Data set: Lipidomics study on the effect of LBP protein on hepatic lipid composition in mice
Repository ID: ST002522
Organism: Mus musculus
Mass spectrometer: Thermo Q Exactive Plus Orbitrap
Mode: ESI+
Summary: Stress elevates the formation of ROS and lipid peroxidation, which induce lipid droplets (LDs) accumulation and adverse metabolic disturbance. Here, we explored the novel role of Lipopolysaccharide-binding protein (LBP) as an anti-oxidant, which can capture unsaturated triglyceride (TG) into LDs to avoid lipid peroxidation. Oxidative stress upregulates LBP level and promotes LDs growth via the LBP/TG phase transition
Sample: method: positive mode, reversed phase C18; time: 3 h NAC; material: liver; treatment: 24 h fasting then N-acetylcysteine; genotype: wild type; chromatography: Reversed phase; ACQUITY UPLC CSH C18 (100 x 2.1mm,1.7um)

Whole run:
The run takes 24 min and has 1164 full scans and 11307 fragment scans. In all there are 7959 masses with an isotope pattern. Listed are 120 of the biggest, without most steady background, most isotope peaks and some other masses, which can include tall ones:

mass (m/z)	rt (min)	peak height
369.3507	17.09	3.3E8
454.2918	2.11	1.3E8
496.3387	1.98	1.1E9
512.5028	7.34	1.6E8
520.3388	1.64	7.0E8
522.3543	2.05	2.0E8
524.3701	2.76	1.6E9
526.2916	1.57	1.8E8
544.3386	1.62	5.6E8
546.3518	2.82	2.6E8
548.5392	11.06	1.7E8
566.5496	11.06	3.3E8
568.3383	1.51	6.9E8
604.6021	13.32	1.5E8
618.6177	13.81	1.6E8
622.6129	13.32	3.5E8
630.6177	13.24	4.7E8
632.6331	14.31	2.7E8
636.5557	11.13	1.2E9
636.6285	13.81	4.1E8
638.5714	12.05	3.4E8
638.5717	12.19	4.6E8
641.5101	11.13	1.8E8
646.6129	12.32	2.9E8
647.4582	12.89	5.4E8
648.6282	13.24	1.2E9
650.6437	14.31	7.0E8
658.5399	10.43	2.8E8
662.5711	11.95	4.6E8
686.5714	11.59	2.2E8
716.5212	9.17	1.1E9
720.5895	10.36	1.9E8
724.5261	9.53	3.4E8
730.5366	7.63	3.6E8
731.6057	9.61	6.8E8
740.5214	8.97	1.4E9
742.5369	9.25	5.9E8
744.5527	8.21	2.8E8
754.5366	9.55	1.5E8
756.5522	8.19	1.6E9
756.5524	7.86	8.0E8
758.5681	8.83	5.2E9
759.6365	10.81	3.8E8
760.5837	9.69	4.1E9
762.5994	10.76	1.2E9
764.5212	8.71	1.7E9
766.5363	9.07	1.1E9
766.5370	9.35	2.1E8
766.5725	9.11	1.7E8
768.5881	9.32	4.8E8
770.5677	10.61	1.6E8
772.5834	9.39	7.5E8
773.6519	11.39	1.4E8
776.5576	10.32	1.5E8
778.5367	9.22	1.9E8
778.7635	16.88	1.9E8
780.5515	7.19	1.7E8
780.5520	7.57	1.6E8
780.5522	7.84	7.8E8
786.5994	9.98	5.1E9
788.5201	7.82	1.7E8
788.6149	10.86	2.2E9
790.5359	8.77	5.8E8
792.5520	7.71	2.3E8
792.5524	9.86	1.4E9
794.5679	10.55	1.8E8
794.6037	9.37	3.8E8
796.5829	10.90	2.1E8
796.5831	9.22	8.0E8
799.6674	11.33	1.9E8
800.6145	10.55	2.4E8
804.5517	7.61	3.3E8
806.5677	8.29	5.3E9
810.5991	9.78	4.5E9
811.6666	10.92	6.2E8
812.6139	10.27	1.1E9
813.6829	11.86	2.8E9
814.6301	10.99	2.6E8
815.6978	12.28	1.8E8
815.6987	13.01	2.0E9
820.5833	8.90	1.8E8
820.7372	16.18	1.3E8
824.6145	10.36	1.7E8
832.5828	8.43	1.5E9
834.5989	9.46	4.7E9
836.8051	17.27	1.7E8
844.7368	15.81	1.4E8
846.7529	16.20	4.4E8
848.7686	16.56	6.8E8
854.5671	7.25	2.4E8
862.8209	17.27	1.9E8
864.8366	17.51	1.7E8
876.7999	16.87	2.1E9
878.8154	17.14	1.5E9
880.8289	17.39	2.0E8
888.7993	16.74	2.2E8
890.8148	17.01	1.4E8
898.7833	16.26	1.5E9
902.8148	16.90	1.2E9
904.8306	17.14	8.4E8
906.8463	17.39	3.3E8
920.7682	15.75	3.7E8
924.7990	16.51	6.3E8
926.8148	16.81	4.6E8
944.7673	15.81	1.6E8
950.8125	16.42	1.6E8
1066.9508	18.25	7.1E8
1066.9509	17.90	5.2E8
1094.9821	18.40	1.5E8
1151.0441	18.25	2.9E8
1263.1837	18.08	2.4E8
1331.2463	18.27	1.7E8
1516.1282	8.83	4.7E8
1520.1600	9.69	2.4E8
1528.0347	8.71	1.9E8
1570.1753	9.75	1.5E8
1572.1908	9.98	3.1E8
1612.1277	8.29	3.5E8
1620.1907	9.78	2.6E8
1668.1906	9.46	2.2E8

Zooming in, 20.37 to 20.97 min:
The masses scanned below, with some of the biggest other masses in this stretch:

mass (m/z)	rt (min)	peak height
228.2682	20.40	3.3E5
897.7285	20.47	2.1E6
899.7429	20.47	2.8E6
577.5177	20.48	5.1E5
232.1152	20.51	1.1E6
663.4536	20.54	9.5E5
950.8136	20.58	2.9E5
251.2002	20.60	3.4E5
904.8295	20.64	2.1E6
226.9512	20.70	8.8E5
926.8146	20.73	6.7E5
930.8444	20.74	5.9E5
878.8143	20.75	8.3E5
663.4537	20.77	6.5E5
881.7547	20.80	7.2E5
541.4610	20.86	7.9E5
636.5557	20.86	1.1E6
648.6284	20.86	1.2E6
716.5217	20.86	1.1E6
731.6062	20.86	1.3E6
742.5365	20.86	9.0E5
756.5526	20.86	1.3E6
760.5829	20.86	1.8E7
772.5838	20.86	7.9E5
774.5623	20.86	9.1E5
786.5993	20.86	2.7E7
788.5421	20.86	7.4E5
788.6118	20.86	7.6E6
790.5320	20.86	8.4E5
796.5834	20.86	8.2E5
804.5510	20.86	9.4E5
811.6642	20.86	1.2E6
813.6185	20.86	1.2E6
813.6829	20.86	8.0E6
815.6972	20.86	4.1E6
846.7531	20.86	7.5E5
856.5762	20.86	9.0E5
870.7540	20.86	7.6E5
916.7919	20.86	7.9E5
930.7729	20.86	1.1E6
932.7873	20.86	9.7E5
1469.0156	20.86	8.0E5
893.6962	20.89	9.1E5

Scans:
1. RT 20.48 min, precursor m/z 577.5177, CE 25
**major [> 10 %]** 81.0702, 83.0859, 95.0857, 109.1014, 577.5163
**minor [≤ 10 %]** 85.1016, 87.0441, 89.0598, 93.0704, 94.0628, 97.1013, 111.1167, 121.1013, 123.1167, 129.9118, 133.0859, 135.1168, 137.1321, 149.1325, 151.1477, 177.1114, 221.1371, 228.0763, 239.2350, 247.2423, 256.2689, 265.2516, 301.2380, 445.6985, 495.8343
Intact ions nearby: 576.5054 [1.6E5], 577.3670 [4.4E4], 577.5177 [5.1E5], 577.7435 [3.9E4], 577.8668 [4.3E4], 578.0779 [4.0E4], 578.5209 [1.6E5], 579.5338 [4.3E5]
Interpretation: By mass alone: 151.1477 C11H19+, 149.1325 C11H17+, 137.1321 C10H17+, 135.1168 C10H15+, 123.1167 C9H15+, 121.1013 C9H13+, 111.1167 C8H15+, 109.1014 C8H13+, 97.1013 C7H13+, 95.0857 C7H11+, 93.0704 C7H9+, 89.0598 C4H9O2+, 87.0441 C4H7O2+, 85.1016 C6H13+, 83.0859 C6H11+, 81.0702 C6H9+.

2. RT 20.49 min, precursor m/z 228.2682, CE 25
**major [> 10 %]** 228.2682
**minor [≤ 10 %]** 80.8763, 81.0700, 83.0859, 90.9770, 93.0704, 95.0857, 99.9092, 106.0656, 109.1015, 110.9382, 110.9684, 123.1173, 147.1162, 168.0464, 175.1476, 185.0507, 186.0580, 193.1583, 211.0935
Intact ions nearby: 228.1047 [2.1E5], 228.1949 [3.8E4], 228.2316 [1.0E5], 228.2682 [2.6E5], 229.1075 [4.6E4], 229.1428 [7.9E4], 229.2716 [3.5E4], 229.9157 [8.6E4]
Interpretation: Ion formula probably C15H34N+. This spectrum alone may not be enough to confirm it. The spectrum may be mixed.

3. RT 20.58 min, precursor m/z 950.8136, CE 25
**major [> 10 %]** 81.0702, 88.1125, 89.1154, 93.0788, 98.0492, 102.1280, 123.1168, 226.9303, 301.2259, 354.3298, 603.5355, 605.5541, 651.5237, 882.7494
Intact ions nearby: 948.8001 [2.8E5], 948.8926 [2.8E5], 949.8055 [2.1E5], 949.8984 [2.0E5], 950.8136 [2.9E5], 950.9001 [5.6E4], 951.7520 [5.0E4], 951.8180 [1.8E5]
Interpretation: Ion formula probably C61H108NO6+.
Annotated peaks: 81.0702: C6H9+; 123.1168: C9H15+; 354.3298: C26H42+•; 603.5355: C39H71O4+; 651.5237: C42H69NO4+•; 882.7494: C60H98O4+•

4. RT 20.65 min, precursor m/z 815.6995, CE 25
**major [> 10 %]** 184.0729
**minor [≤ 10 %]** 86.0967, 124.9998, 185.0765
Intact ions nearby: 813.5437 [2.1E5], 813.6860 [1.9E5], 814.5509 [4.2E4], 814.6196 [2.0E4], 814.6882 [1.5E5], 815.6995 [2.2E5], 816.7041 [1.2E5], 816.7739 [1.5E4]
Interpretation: Fragments are those of a sphingomyelin. Mass fits SM 42:1;O2, C47H95N2O6P, as [M+H]+.
Annotated peaks: 86.0967: C5H12N+; 184.0729: C5H15NO4P+

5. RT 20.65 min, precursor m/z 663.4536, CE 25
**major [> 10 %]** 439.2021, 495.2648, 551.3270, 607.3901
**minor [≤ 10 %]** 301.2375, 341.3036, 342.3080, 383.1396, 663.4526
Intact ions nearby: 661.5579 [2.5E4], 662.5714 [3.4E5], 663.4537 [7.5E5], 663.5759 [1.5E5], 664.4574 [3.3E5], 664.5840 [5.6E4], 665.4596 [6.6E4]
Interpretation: [M+H]+ of Tris(2,4-di-tert-butylphenyl)phosphate (C42H63O4P); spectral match. C(C)(C)(C)c1ccc(OP(=O)(Oc2ccc(C(C)(C)C)cc2C(C)(C)C)Oc2ccc(C(C)(C)C)cc2C(C)(C)C)c(C(C)(C)C)c1.
Annotated peaks: 383.1396: C22H24O4P+; 439.2021: C26H32O4P+; 495.2648: C30H40O4P+ (loss of C12H24); 551.3270: C34H48O4P+ (loss of C8H16); 607.3901: C38H56O4P+ (loss of C4H8); 663.4526: C42H64O4P+ (precursor)

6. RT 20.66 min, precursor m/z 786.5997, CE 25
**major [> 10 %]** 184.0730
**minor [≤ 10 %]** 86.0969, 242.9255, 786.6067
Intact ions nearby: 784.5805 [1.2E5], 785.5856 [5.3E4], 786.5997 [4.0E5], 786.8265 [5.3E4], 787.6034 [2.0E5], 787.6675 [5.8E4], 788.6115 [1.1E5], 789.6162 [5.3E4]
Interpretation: [M+H]+ of PC 36:2, C44H84NO8P (rule-based lipid annotation). Sum composition; the individual chains are not resolved.
Annotated peaks: 86.0969: C5H12N+; 184.0730: C5H15NO4P+; 786.6067: C44H85NO8P+ (precursor)

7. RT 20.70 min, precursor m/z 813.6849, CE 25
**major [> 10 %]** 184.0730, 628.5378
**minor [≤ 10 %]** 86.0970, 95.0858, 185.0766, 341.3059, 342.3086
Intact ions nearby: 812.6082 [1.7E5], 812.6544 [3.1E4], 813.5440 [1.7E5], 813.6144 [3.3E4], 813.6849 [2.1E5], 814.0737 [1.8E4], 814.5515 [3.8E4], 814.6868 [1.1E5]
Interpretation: Ion C47H94N2O6P+, likely [M+H]+ of C47H93N2O6P; structure open. Class: Sphingolipids.
Annotated peaks: 184.0730: C5H15NO4P+; 341.3059: C21H41O3+

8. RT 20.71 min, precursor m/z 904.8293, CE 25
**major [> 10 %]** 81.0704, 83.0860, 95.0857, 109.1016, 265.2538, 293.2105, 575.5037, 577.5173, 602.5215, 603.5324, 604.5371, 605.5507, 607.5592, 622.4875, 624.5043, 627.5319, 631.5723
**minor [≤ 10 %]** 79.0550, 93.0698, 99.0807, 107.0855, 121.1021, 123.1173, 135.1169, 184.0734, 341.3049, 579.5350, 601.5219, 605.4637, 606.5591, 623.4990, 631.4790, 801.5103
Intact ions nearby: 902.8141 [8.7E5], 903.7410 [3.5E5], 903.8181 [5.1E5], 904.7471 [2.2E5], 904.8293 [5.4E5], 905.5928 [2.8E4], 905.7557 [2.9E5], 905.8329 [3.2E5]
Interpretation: Lipid: TG 54:2 (C57H106O6, [M+NH4]+).
Annotated peaks: 79.0550: C6H7+; 81.0704: C6H9+; 83.0860: C6H11+; 93.0698: C7H9+; 95.0857: C7H11+; 99.0807: C6H11O+; 107.0855: C8H11+; 109.1016: C8H13+; 121.1021: C9H13+; 123.1173: C9H15+; 135.1169: C10H15+; 265.2538: C18H33O+; 293.2105: C18H29O3+; 341.3049: C21H41O3+; 575.5037: C37H67O4+; 579.5350: C37H71O4+; 605.5507: C39H73O4+

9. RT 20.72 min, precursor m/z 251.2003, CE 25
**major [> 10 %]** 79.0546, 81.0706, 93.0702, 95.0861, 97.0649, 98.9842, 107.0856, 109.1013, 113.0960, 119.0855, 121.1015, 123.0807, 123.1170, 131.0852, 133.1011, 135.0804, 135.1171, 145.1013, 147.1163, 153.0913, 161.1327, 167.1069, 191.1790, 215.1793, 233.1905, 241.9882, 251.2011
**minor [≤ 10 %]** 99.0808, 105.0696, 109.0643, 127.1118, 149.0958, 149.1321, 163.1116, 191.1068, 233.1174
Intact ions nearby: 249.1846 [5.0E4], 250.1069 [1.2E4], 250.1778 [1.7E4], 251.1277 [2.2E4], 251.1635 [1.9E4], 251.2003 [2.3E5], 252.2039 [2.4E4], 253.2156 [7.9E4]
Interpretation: Ion formula C16H27O2+; adduct and structure open.
Annotated peaks: 79.0546: C6H7+ (loss of C10H20O2); 81.0706: C6H9+ (loss of C10H18O2); 93.0702: C7H9+ (loss of C9H18O2); 95.0861: C7H11+ (loss of C9H16O2); 97.0649: C6H9O+ (loss of C10H18O); 99.0808: C6H11O+ (loss of C10H16O); 105.0696: C8H9+ (loss of C8H18O2); 107.0856: C8H11+ (loss of C8H16O2); 109.0643: C7H9O+ (loss of C9H18O); 109.1013: C8H13+ (loss of C8H14O2); 113.0960: C7H13O+ (loss of C9H14O); 119.0855: C9H11+ (loss of C7H16O2); 121.1015: C9H13+ (loss of C7H14O2); 123.0807: C8H11O+ (loss of C8H16O); 123.1170: C9H15+ (loss of C7H12O2); 127.1118: C8H15O+ (loss of C8H12O); 131.0852: C10H11+; 133.1011: C10H13+ (loss of C6H14O2); 135.0804: C9H11O+ (loss of C7H16O); 135.1171: C10H15+ (loss of C6H12O2); 147.1163: C11H15+ (loss of C5H12O2); 149.0958: C10H13O+ (loss of C6H14O); 149.1321: C11H17+ (loss of C5H10O2); 153.0913: C9H13O2+ (loss of C7H14); 161.1327: C12H17+ (loss of C4H10O2); 163.1116: C11H15O+ (loss of C5H12O); 167.1069: C10H15O2+ (loss of C6H12); 191.1790: C14H23+ (loss of C2H4O2); 215.1793: C16H23+ (loss of 2 H2O); 233.1905: C16H25O+ (loss of H2O); 251.2011: C16H27O2+ (precursor)

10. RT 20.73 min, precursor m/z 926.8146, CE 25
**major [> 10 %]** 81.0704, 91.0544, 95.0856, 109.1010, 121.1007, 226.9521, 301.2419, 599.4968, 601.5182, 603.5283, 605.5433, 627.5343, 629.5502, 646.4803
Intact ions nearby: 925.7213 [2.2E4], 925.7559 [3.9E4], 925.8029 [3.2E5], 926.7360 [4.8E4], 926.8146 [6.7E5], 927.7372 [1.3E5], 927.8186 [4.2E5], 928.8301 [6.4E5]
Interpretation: Ion formula C57H109NNaO6+; adduct and structure open. This ion alone may not settle the call.
Annotated peaks: 81.0704: C6H9+; 91.0544: C7H7+; 95.0856: C7H11+; 109.1010: C8H13+; 121.1007: C9H13+; 301.2419: C20H31NO+•; 627.5343: C39H72NaO4+

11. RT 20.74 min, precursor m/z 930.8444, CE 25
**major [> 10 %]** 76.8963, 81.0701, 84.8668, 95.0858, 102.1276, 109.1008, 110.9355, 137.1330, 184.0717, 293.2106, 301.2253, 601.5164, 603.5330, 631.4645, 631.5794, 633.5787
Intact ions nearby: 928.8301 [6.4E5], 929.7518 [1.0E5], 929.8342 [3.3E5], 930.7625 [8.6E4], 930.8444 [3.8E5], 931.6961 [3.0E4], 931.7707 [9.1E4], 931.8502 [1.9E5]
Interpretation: Ion formula C59H112NO6+; adduct and structure open. Class: Glycerolipids.
Annotated peaks: 81.0701: C6H9+; 95.0858: C7H11+; 109.1008: C8H13+; 137.1330: C10H17+; 293.2106: C18H29O3+; 603.5330: C39H71O4+

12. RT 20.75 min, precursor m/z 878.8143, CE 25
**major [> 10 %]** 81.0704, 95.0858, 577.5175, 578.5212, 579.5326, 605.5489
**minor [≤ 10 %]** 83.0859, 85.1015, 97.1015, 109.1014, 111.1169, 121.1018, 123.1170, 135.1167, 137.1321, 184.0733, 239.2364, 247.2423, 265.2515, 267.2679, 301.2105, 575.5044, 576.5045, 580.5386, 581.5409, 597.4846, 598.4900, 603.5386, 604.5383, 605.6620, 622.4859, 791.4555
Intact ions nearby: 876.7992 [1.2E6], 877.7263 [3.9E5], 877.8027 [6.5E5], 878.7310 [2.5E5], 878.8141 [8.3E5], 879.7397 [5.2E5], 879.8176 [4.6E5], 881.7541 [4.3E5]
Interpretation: Level 3: TG 52:1 | C55H104O6 | [M+NH4]+.
Annotated peaks: 81.0704: C6H9+; 83.0859: C6H11+; 85.1015: C6H13+; 95.0858: C7H11+; 97.1015: C7H13+; 109.1014: C8H13+; 123.1170: C9H15+; 239.2364: C16H31O+; 577.5175: C37H69O4+; 605.5489: C39H73O4+

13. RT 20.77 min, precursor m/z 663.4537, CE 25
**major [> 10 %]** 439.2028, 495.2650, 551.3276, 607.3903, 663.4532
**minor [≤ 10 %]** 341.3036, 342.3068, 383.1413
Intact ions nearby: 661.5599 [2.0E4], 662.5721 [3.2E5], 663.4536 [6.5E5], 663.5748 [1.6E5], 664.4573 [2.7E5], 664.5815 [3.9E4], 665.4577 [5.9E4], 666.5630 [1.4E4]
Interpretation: [M+H]+, C42H63O4P, CC(C)(C)c1cc(C(C)(C)C)ccc1OP(=O)(Oc1ccc(C(C)(C)C)cc1C(C)(C)C)Oc1ccc(C(C)(C)C)cc1C(C)(C)C, Tris(2,4-di-tert-butylphenyl)phosphate [level 2]. Class: Organic phosphoric acids and derivatives.
Annotated peaks: 383.1413: C22H24O4P+; 439.2028: C26H32O4P+; 495.2650: C30H40O4P+ (loss of C12H24); 551.3276: C34H48O4P+ (loss of C8H16); 607.3903: C38H56O4P+ (loss of C4H8); 663.4532: C42H64O4P+ (precursor)

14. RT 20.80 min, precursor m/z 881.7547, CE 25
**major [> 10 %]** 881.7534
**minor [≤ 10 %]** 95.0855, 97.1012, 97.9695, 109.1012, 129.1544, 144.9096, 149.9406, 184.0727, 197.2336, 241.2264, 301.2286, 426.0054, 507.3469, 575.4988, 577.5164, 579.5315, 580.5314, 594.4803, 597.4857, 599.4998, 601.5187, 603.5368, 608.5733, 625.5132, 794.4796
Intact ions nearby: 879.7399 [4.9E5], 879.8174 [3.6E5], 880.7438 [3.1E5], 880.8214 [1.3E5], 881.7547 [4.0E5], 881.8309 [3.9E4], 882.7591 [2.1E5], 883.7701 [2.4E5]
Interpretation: Ion C55H102NaO6+, likely [M+Na]+ of C55H102O6; structure open.
Annotated peaks: 95.0855: C7H11+; 97.1012: C7H13+; 109.1012: C8H13+; 577.5164: C35H70NaO4+; 579.5315: C35H72NaO4+; 597.4857: C37H66NaO4+; 599.4998: C37H68NaO4+; 603.5368: C39H71O4+; 881.7534: C55H102NaO6+ (precursor)

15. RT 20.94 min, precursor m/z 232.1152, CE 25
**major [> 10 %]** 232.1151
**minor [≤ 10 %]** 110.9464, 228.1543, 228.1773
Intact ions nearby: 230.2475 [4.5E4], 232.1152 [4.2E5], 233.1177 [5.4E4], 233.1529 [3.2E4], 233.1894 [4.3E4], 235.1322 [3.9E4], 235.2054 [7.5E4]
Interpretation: Ion formula probably C8H19NNaO5+. This ion alone may not settle the call.

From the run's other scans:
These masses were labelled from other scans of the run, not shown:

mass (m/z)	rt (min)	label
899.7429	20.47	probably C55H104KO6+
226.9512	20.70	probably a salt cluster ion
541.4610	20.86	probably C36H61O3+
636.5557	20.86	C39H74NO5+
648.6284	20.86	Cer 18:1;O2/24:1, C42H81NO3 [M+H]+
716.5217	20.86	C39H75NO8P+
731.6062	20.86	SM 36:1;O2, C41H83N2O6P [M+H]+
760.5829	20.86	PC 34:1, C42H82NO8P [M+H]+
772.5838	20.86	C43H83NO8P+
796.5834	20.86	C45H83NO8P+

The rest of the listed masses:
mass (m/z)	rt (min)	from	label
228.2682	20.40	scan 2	tentatively C15H34N+ (the spectrum may be mixed)
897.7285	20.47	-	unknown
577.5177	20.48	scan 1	unknown
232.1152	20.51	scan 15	tentatively C8H19NNaO5+
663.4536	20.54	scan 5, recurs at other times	putatively Tris(2,4-di-tert-butylphenyl)phosphate, C42H63O4P [M+H]+, usually a lab contaminant (perhaps background, or a peak's tail)
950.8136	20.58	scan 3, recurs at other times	tentatively C61H108NO6+ (perhaps background, or a peak's tail)
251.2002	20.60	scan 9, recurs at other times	C16H27O2+ (perhaps background, or a peak's tail)
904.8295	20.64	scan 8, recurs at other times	TG 54:2, C57H106O6 [M+NH4]+ (perhaps background, or a peak's tail)
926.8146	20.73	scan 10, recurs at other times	probably C57H109NNaO6+ (perhaps background, or a peak's tail)
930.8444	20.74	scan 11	C59H112NO6+
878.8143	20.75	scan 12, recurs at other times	TG 52:1, C55H104O6 [M+NH4]+ (perhaps background, or a peak's tail)
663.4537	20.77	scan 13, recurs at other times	putatively Tris(2,4-di-tert-butylphenyl)phosphate, C42H63O4P [M+H]+, usually a lab contaminant (perhaps background, or a peak's tail)
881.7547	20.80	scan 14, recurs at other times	probably C55H102O6 [M+Na]+ (perhaps background, or a peak's tail)
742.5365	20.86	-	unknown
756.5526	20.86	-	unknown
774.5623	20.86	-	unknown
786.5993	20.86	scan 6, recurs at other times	PC 36:2, C44H84NO8P [M+H]+ (perhaps background, or a peak's tail)
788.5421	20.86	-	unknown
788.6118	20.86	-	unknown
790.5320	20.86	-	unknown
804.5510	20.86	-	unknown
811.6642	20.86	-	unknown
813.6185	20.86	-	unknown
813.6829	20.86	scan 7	probably C47H93N2O6P [M+H]+
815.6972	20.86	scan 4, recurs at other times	SM 42:1;O2, C47H95N2O6P [M+H]+ (perhaps background, or a peak's tail)
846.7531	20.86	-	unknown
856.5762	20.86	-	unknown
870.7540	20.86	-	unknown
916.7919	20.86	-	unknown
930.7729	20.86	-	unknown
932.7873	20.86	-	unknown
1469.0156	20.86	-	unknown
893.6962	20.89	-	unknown